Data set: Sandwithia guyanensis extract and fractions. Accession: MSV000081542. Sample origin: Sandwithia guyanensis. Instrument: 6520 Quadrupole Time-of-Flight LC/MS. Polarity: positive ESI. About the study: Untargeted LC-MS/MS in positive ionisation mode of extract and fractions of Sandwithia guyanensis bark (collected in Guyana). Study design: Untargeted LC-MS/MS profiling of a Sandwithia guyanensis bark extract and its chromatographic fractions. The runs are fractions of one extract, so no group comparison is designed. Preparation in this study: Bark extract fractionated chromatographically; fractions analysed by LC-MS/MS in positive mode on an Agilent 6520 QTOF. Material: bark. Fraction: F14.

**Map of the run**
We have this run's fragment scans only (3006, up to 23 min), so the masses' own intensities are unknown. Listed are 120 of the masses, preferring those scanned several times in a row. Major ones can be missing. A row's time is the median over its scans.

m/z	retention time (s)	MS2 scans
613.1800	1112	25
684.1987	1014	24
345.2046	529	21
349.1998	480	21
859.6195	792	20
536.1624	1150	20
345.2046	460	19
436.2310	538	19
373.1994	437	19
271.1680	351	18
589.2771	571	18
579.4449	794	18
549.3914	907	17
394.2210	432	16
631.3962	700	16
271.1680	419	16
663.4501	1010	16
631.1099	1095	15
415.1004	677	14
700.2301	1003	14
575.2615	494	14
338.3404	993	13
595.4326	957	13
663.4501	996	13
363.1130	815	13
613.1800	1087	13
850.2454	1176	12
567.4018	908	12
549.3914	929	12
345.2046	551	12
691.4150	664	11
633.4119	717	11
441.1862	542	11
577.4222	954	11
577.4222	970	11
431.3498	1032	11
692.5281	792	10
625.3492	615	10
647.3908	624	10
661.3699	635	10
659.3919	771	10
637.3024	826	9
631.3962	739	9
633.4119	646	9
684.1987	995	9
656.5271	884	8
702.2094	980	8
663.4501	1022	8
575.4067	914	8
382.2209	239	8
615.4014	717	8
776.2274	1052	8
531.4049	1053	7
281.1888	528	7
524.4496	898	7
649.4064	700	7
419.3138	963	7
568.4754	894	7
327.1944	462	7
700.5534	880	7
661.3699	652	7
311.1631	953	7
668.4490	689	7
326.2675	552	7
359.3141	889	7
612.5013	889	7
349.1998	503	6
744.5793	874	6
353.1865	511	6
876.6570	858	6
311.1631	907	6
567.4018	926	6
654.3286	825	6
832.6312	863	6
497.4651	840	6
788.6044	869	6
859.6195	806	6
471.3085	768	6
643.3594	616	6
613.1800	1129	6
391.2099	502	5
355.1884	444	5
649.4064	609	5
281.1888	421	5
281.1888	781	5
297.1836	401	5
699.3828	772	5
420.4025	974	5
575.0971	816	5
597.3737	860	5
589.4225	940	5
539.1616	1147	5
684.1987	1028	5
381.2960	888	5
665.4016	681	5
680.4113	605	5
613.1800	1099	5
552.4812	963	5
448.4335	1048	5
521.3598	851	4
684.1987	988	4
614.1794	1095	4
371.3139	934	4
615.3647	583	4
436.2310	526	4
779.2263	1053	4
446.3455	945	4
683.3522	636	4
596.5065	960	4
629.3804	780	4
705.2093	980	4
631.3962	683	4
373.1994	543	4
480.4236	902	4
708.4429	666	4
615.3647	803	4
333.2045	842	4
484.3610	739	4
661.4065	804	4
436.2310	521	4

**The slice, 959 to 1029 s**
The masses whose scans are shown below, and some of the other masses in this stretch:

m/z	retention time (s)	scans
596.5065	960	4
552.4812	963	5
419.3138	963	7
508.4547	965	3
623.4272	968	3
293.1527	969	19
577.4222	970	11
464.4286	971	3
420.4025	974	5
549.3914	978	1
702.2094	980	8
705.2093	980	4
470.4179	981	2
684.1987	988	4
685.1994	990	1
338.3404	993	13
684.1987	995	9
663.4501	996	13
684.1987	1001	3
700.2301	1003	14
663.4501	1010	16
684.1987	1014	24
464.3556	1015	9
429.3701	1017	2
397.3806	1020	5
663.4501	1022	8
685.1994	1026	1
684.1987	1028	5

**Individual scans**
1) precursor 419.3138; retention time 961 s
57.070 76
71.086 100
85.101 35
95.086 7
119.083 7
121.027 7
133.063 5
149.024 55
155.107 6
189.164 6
Neutral formula C26H42O4 ([M+H]+); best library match Diisononyl phthalate, SMILES CC(C)CCCCCCOC(=O)c1ccccc1C(=O)OCCCCCCC(C)C. The isomer Maxacalcitol (C=C1C(=CC=C2CCCC3(C)C2CCC3C(C)OCCC(C)(C)O)CC(O)CC1O) fits about as well. Class: Benzene and substituted derivatives.

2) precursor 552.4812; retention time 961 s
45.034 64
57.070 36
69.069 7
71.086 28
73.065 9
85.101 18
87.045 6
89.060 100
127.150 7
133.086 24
Fragment formulas: 85.101 C6H13+, 73.065 C4H9O+, 71.086 C5H11+, 69.069 C5H9+, 57.070 C4H9+, 45.034 C2H5O+. Likely formula C30H62O7 ([M+NH4]+, ion C30H66NO7+). Estimated probability 0.91. Class: Organooxygen compounds.
Structure candidates for C30H62O7 [M+NH4]+, most likely first: CCCCCCCCCCCCCCCCCCOCCOCCOCCOCCOCCOCCO: 0.47 | other: 0.53

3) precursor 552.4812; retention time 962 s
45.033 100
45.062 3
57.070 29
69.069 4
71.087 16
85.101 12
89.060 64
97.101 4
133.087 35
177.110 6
Assigned ions: 97.101 C7H13+, 85.101 C6H13+, 57.070 C4H9+, 45.033 C2H5O+. Likely formula C30H62O7 ([M+NH4]+, ion C30H66NO7+). Estimated probability 0.92. Class: Organooxygen compounds.
Structure candidates for C30H62O7 [M+NH4]+, most likely first: CCCCCCCCCCCCCCCCCCOCCOCCOCCOCCOCCOCCO: 0.47 | other: 0.53

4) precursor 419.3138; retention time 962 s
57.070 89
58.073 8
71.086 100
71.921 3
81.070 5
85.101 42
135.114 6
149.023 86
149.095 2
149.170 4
Formula only (level 4): C26H42O4, [M+H]+.

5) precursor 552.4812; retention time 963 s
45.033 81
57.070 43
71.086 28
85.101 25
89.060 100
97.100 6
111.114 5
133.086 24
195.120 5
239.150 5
Peaks explained: 57.070 C4H9+, 45.033 C2H5O+. Likely formula C30H62O7 ([M+NH4]+, ion C30H66NO7+). Estimated probability 0.92. Class: Organooxygen compounds.
Structure candidates for C30H62O7 [M+NH4]+, most likely first: CCCCCCCCCCCCCCCCCCOCCOCCOCCOCCOCCOCCO: 0.47 | other: 0.53

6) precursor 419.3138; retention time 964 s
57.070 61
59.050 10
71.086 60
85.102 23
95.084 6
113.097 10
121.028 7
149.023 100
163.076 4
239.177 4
Peaks explained: 149.023 C8H5O3+, 57.070 C4H9+. Level 2: Diisononyl phthalate | C26H42O4 | [M+H]+ | CC(C)CCCCCCOC(=O)c1ccccc1C(=O)OCCCCCCC(C)C Stereochemistry is not determined. Compound class: Benzenoids > Benzene and substituted derivatives.

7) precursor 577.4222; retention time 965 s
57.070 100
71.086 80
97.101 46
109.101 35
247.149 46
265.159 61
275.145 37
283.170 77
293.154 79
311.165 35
Composition C38H57O4+; not identified further. Estimated probability 0.91.

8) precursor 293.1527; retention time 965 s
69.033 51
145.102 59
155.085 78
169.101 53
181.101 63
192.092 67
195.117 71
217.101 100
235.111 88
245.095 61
Peaks explained: 235.111 C17H15O+, 217.101 C17H13+, 195.117 C15H15+, 181.101 C14H13+, 155.085 C12H11+, 145.102 C11H13+. Ion formula probably C20H21O2+. Estimated probability 0.67.

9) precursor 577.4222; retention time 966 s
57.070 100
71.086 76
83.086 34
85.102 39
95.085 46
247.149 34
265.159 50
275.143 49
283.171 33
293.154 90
Peaks explained: 293.154 C20H21O2+, 71.086 C5H11+, 57.070 C4H9+. Composition C38H57O4+; not identified further. Estimated probability 0.91.

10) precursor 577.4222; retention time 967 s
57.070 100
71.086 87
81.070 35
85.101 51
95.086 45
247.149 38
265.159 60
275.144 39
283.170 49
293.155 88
Assigned ions: 293.155 C20H21O2+, 71.086 C5H11+, 57.070 C4H9+. Composition C38H57O4+; not identified further. Estimated probability 0.91.

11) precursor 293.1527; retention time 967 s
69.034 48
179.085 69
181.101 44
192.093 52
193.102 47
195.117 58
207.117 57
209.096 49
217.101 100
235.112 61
Assigned product ions: 235.112 C17H15O+, 217.101 C17H13+, 209.096 C15H13O+, 207.117 C16H15+, 195.117 C15H15+, 179.085 C14H11+. Ion formula probably C20H21O2+. Estimated probability 0.67.

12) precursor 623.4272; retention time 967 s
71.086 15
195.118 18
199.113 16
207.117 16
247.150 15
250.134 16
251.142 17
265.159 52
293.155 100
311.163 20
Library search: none. No formula scored well. Low-mass fragments fit 71.086 C5H11+.

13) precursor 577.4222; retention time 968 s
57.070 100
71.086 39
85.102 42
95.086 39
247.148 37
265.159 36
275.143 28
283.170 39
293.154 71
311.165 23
Composition C38H57O4+; not identified further. Estimated probability 0.91.

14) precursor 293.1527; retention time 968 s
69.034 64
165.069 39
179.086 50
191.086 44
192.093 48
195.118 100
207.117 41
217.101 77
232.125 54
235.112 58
Fragments: 217.101 C17H13+, 195.118 C15H15+, 69.034 C4H5O+. Ion formula probably C20H21O2+. Estimated probability 0.67.

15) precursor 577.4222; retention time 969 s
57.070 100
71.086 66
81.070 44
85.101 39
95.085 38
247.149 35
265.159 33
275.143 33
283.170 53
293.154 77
Composition C38H57O4+; not identified further. Estimated probability 0.91.

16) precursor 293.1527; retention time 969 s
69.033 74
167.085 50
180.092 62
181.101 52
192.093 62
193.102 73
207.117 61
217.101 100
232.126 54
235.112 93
Assigned product ions: 235.112 C17H15O+, 217.101 C17H13+, 207.117 C16H15+, 193.102 C15H13+, 181.101 C14H13+, 69.033 C4H5O+. Ion formula probably C20H21O2+. Estimated probability 0.67.

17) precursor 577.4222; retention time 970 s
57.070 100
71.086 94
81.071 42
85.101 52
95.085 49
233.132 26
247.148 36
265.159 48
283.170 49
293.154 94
Composition C38H57O4+; not identified further. Estimated probability 0.91.

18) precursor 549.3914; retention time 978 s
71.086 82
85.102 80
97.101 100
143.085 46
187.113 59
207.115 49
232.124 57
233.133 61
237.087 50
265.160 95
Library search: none. No formula scored well. Low-mass fragments fit 97.101 C7H13+, 85.102 C6H13+, 71.086 C5H11+.

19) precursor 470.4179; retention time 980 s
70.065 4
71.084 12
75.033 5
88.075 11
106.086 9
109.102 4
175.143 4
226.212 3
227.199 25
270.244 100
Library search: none. Tentative formulas, best first: C28H56NO4+ 0.76. Low-mass fragments fit 106.086 C4H12NO2+, 88.075 C4H10NO+.

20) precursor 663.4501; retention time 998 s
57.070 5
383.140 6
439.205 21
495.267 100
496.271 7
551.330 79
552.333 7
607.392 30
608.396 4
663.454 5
Losses: C4H8 (butene) to 607.392. Level 2: Tris(2,4-di-tert-butylphenyl)phosphate | C42H63O4P | [M+H]+ | CC(C)(C)c1ccc(OP(=O)(Oc2ccc(C(C)(C)C)cc2C(C)(C)C)Oc2ccc(C(C)(C)C)cc2C(C)(C)C)c(C(C)(C)C)c1. Compound class: Organic phosphoric acids and derivatives.

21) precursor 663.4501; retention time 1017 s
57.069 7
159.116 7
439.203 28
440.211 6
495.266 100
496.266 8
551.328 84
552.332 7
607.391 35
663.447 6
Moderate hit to Tris(2,4-di-tert-butylphenyl)phosphate, CC(C)(C)c1ccc(OP(=O)(Oc2ccc(C(C)(C)C)cc2C(C)(C)C)Oc2ccc(C(C)(C)C)cc2C(C)(C)C)c(C(C)(C)C)c1; C42H63O4P as [M+H]+. The formula is firmer than the structure. Compound class: Organic acids and derivatives / Organic phosphoric acids and derivatives.

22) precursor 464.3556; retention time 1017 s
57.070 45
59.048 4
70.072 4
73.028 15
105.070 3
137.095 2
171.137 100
Assigned ions: 171.137 C10H19O2+, 73.028 C3H5O2+, 57.070 C4H9+. [M+NH4]+ of C24H46O7: Tetraethylene glycol di(2-ethylhexanoate), CCCCC(CC)C(=O)OCCOCCOCCOCCOC(=O)C(CC)CCCC. Estimated probability 0.91. Class: Fatty Acyls.
Structure candidates for C24H46O7 [M+NH4]+, most likely first: Tetraethylene glycol di(2-ethylhexanoate), CCCCC(CC)C(=O)OCCOCCOCCOCCOC(=O)C(CC)CCCC: 0.91 | other: 0.09

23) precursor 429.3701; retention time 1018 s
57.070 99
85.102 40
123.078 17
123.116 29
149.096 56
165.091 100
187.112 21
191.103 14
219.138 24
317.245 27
Peaks explained: 219.138 C14H19O2+, 165.091 C10H13O2+, 149.096 C10H13O+, 123.116 C9H15+, 85.102 C6H13+, 57.070 C4H9+. Ion formula probably C29H49O2+. Estimated probability 0.81.

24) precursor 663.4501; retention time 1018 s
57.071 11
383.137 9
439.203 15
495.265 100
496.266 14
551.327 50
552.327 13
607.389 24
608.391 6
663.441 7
C42H63O4P, [M+H]+: Tris(2,4-di-tert-butylphenyl)phosphate or an isomer (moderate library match). CC(C)(C)c1ccc(OP(=O)(Oc2ccc(C(C)(C)C)cc2C(C)(C)C)Oc2ccc(C(C)(C)C)cc2C(C)(C)C)c(C(C)(C)C)c1. (Organic acids and derivatives > Organic phosphoric acids and derivatives)

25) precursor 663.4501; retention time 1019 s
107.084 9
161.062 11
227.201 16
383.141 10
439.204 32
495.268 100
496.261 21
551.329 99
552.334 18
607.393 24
[M+H]+ of C42H63O4P, probably Tris(2,4-di-tert-butylphenyl)phosphate, CC(C)(C)c1ccc(OP(=O)(Oc2ccc(C(C)(C)C)cc2C(C)(C)C)Oc2ccc(C(C)(C)C)cc2C(C)(C)C)c(C(C)(C)C)c1. Estimated probability 0.81. Class: Organic phosphoric acids and derivatives.
Structure candidates for C42H63O4P [M+H]+, most likely first: Tris(2,4-di-tert-butylphenyl)phosphate, CC(C)(C)c1ccc(OP(=O)(Oc2ccc(C(C)(C)C)cc2C(C)(C)C)Oc2ccc(C(C)(C)C)cc2C(C)(C)C)c(C(C)(C)C)c1: 0.81 | other: 0.19

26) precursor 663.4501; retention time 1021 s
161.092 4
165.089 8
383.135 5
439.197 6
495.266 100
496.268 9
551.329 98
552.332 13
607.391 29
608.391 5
The precursor loses C4H8 (butene) to 607.391. Putatively Tris(2,4-di-tert-butylphenyl)phosphate (C42H63O4P, [M+H]+): CC(C)(C)c1ccc(OP(=O)(Oc2ccc(C(C)(C)C)cc2C(C)(C)C)Oc2ccc(C(C)(C)C)cc2C(C)(C)C)c(C(C)(C)C)c1. Compound class: Organic acids and derivatives > Organic phosphoric acids and derivatives.

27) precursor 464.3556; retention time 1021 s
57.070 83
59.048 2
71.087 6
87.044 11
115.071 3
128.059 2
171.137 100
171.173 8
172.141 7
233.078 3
[M+NH4]+ of C24H46O7; probably Tetraethylene glycol di(2-ethylhexanoate), CCCCC(CC)C(=O)OCCOCCOCCOCCOC(=O)C(CC)CCCC or a near isomer. Estimated probability 0.84.
Structure candidates for C24H46O7 [M+NH4]+, most likely first: Tetraethylene glycol di(2-ethylhexanoate), CCCCC(CC)C(=O)OCCOCCOCCOCCOC(=O)C(CC)CCCC: 0.36 | other: 0.64

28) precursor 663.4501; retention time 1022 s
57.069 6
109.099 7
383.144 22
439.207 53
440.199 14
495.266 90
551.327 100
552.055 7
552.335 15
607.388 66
Fragment formulas: 551.327 C34H48O4P+, 495.266 C30H40O4P+, 57.069 C4H9+. [M+H]+ of C42H63O4P, probably Tris(2,4-di-tert-butylphenyl)phosphate, CC(C)(C)c1ccc(OP(=O)(Oc2ccc(C(C)(C)C)cc2C(C)(C)C)Oc2ccc(C(C)(C)C)cc2C(C)(C)C)c(C(C)(C)C)c1. Estimated probability 0.81. Class: Organic phosphoric acids and derivatives.
Structure candidates for C42H63O4P [M+H]+, most likely first: Tris(2,4-di-tert-butylphenyl)phosphate, CC(C)(C)c1ccc(OP(=O)(Oc2ccc(C(C)(C)C)cc2C(C)(C)C)Oc2ccc(C(C)(C)C)cc2C(C)(C)C)c(C(C)(C)C)c1: 0.81 | other: 0.19

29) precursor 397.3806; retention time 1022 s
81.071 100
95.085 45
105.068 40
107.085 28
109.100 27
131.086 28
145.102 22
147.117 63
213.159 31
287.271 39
Fragments: 147.117 C11H15+, 131.086 C10H11+, 95.085 C7H11+. Ion formula probably C29H49+.

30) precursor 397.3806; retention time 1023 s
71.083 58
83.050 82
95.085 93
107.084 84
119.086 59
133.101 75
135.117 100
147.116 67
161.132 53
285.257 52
Composition C29H49+; not identified further.

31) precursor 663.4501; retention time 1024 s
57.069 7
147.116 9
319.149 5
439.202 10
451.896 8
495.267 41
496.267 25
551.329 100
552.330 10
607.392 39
[M+H]+ of C42H63O4P, probably Tris(2,4-di-tert-butylphenyl)phosphate, CC(C)(C)c1ccc(OP(=O)(Oc2ccc(C(C)(C)C)cc2C(C)(C)C)Oc2ccc(C(C)(C)C)cc2C(C)(C)C)c(C(C)(C)C)c1. Estimated probability 0.80. Class: Organic phosphoric acids and derivatives.
Structure candidates for C42H63O4P [M+H]+, most likely first: Tris(2,4-di-tert-butylphenyl)phosphate, CC(C)(C)c1ccc(OP(=O)(Oc2ccc(C(C)(C)C)cc2C(C)(C)C)Oc2ccc(C(C)(C)C)cc2C(C)(C)C)c(C(C)(C)C)c1: 0.80 | other: 0.20

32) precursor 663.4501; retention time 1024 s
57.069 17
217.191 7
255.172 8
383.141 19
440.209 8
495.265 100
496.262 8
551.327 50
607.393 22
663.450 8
Fragments: 607.393 C38H56O4P+, 551.327 C34H48O4P+, 495.265 C30H40O4P+, 383.141 C22H24O4P+, 255.172 C11H28O4P+, 57.069 C4H9+. [M+H]+ of C42H63O4P; probably Tris(2,4-di-tert-butylphenyl)phosphate, CC(C)(C)c1ccc(OP(=O)(Oc2ccc(C(C)(C)C)cc2C(C)(C)C)Oc2ccc(C(C)(C)C)cc2C(C)(C)C)c(C(C)(C)C)c1 or a near isomer. Estimated probability 0.71.
Structure candidates for C42H63O4P [M+H]+, most likely first: Tris(2,4-di-tert-butylphenyl)phosphate, CC(C)(C)c1ccc(OP(=O)(Oc2ccc(C(C)(C)C)cc2C(C)(C)C)Oc2ccc(C(C)(C)C)cc2C(C)(C)C)c(C(C)(C)C)c1: 0.37 | tris(3,5-ditert-butylphenyl) phosphate, CC(C)(C)c1cc(OP(=O)(Oc2cc(C(C)(C)C)cc(C(C)(C)C)c2)Oc2cc(C(C)(C)C)cc(C(C)(C)C)c2)cc(C(C)(C)C)c1: 0.04 | other: 0.59

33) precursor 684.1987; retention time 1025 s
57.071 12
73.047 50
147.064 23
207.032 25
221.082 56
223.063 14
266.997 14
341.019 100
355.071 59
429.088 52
Likely siloxane background ion. Estimated probability 0.95.

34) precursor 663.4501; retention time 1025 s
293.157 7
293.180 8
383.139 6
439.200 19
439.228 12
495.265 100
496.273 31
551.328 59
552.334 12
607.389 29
Fragment formulas: 607.389 C38H56O4P+, 551.328 C34H48O4P+, 495.265 C30H40O4P+. [M+H]+ of C42H63O4P, probably Tris(2,4-di-tert-butylphenyl)phosphate, CC(C)(C)c1ccc(OP(=O)(Oc2ccc(C(C)(C)C)cc2C(C)(C)C)Oc2ccc(C(C)(C)C)cc2C(C)(C)C)c(C(C)(C)C)c1. Estimated probability 0.80. Class: Organic phosphoric acids and derivatives.
Structure candidates for C42H63O4P [M+H]+, most likely first: Tris(2,4-di-tert-butylphenyl)phosphate, CC(C)(C)c1ccc(OP(=O)(Oc2ccc(C(C)(C)C)cc2C(C)(C)C)Oc2ccc(C(C)(C)C)cc2C(C)(C)C)c(C(C)(C)C)c1: 0.80 | other: 0.20

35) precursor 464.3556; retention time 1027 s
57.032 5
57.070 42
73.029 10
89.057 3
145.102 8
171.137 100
Assigned ions: 171.137 C10H19O2+, 73.029 C3H5O2+, 57.070 C4H9+. [M+NH4]+ of C24H46O7: Tetraethylene glycol di(2-ethylhexanoate), CCCCC(CC)C(=O)OCCOCCOCCOCCOC(=O)C(CC)CCCC. Estimated probability 0.91. Class: Fatty Acyls.
Structure candidates for C24H46O7 [M+NH4]+, most likely first: Tetraethylene glycol di(2-ethylhexanoate), CCCCC(CC)C(=O)OCCOCCOCCOCCOC(=O)C(CC)CCCC: 0.91 | other: 0.09

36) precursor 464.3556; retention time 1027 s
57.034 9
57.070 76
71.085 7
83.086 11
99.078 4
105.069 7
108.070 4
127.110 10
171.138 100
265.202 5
[M+NH4]+ of C24H46O7; probably Tetraethylene glycol di(2-ethylhexanoate), CCCCC(CC)C(=O)OCCOCCOCCOCCOC(=O)C(CC)CCCC or a near isomer. Estimated probability 0.83.
Structure candidates for C24H46O7 [M+NH4]+, most likely first: Tetraethylene glycol di(2-ethylhexanoate), CCCCC(CC)C(=O)OCCOCCOCCOCCOC(=O)C(CC)CCCC: 0.36 | other: 0.64

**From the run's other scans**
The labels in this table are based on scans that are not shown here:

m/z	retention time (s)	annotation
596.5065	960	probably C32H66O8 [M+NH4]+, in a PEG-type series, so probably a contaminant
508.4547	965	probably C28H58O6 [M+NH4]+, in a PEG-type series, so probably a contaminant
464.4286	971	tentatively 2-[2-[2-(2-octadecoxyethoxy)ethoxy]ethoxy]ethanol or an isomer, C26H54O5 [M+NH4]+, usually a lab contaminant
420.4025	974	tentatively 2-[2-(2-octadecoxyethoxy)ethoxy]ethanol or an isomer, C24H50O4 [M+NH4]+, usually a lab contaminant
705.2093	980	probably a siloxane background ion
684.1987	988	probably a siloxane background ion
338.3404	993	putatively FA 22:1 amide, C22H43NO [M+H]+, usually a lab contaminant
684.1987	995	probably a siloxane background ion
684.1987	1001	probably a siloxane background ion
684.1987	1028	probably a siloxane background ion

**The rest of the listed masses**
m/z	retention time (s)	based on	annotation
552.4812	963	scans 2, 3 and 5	probably C30H62O7 [M+NH4]+, in a PEG-type series, so probably a contaminant
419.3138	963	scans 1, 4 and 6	putatively Diisononyl phthalate or an isomer, C26H42O4 [M+H]+, usually a lab contaminant
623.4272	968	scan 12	unknown
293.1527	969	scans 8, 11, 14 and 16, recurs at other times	tentatively C20H21O2+ (perhaps background, or a peak's tail)
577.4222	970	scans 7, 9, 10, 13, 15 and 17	C38H57O4+
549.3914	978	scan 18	unknown
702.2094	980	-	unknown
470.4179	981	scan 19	unknown
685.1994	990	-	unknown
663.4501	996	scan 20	putatively Tris(2,4-di-tert-butylphenyl)phosphate, C42H63O4P [M+H]+, usually a lab contaminant
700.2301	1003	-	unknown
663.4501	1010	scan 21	tentatively Tris(2,4-di-tert-butylphenyl)phosphate or an isomer, C42H63O4P [M+H]+, usually a lab contaminant
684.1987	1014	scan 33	probably a siloxane background ion
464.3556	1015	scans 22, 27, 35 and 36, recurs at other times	Tetraethylene glycol di(2-ethylhexanoate), C24H46O7 [M+NH4]+, usually a lab contaminant (perhaps background, or a peak's tail)
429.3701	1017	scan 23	tentatively C29H49O2+
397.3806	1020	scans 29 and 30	tentatively C29H49+
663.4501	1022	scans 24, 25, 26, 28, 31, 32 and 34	likely Tris(2,4-di-tert-butylphenyl)phosphate, C42H63O4P [M+H]+, usually a lab contaminant
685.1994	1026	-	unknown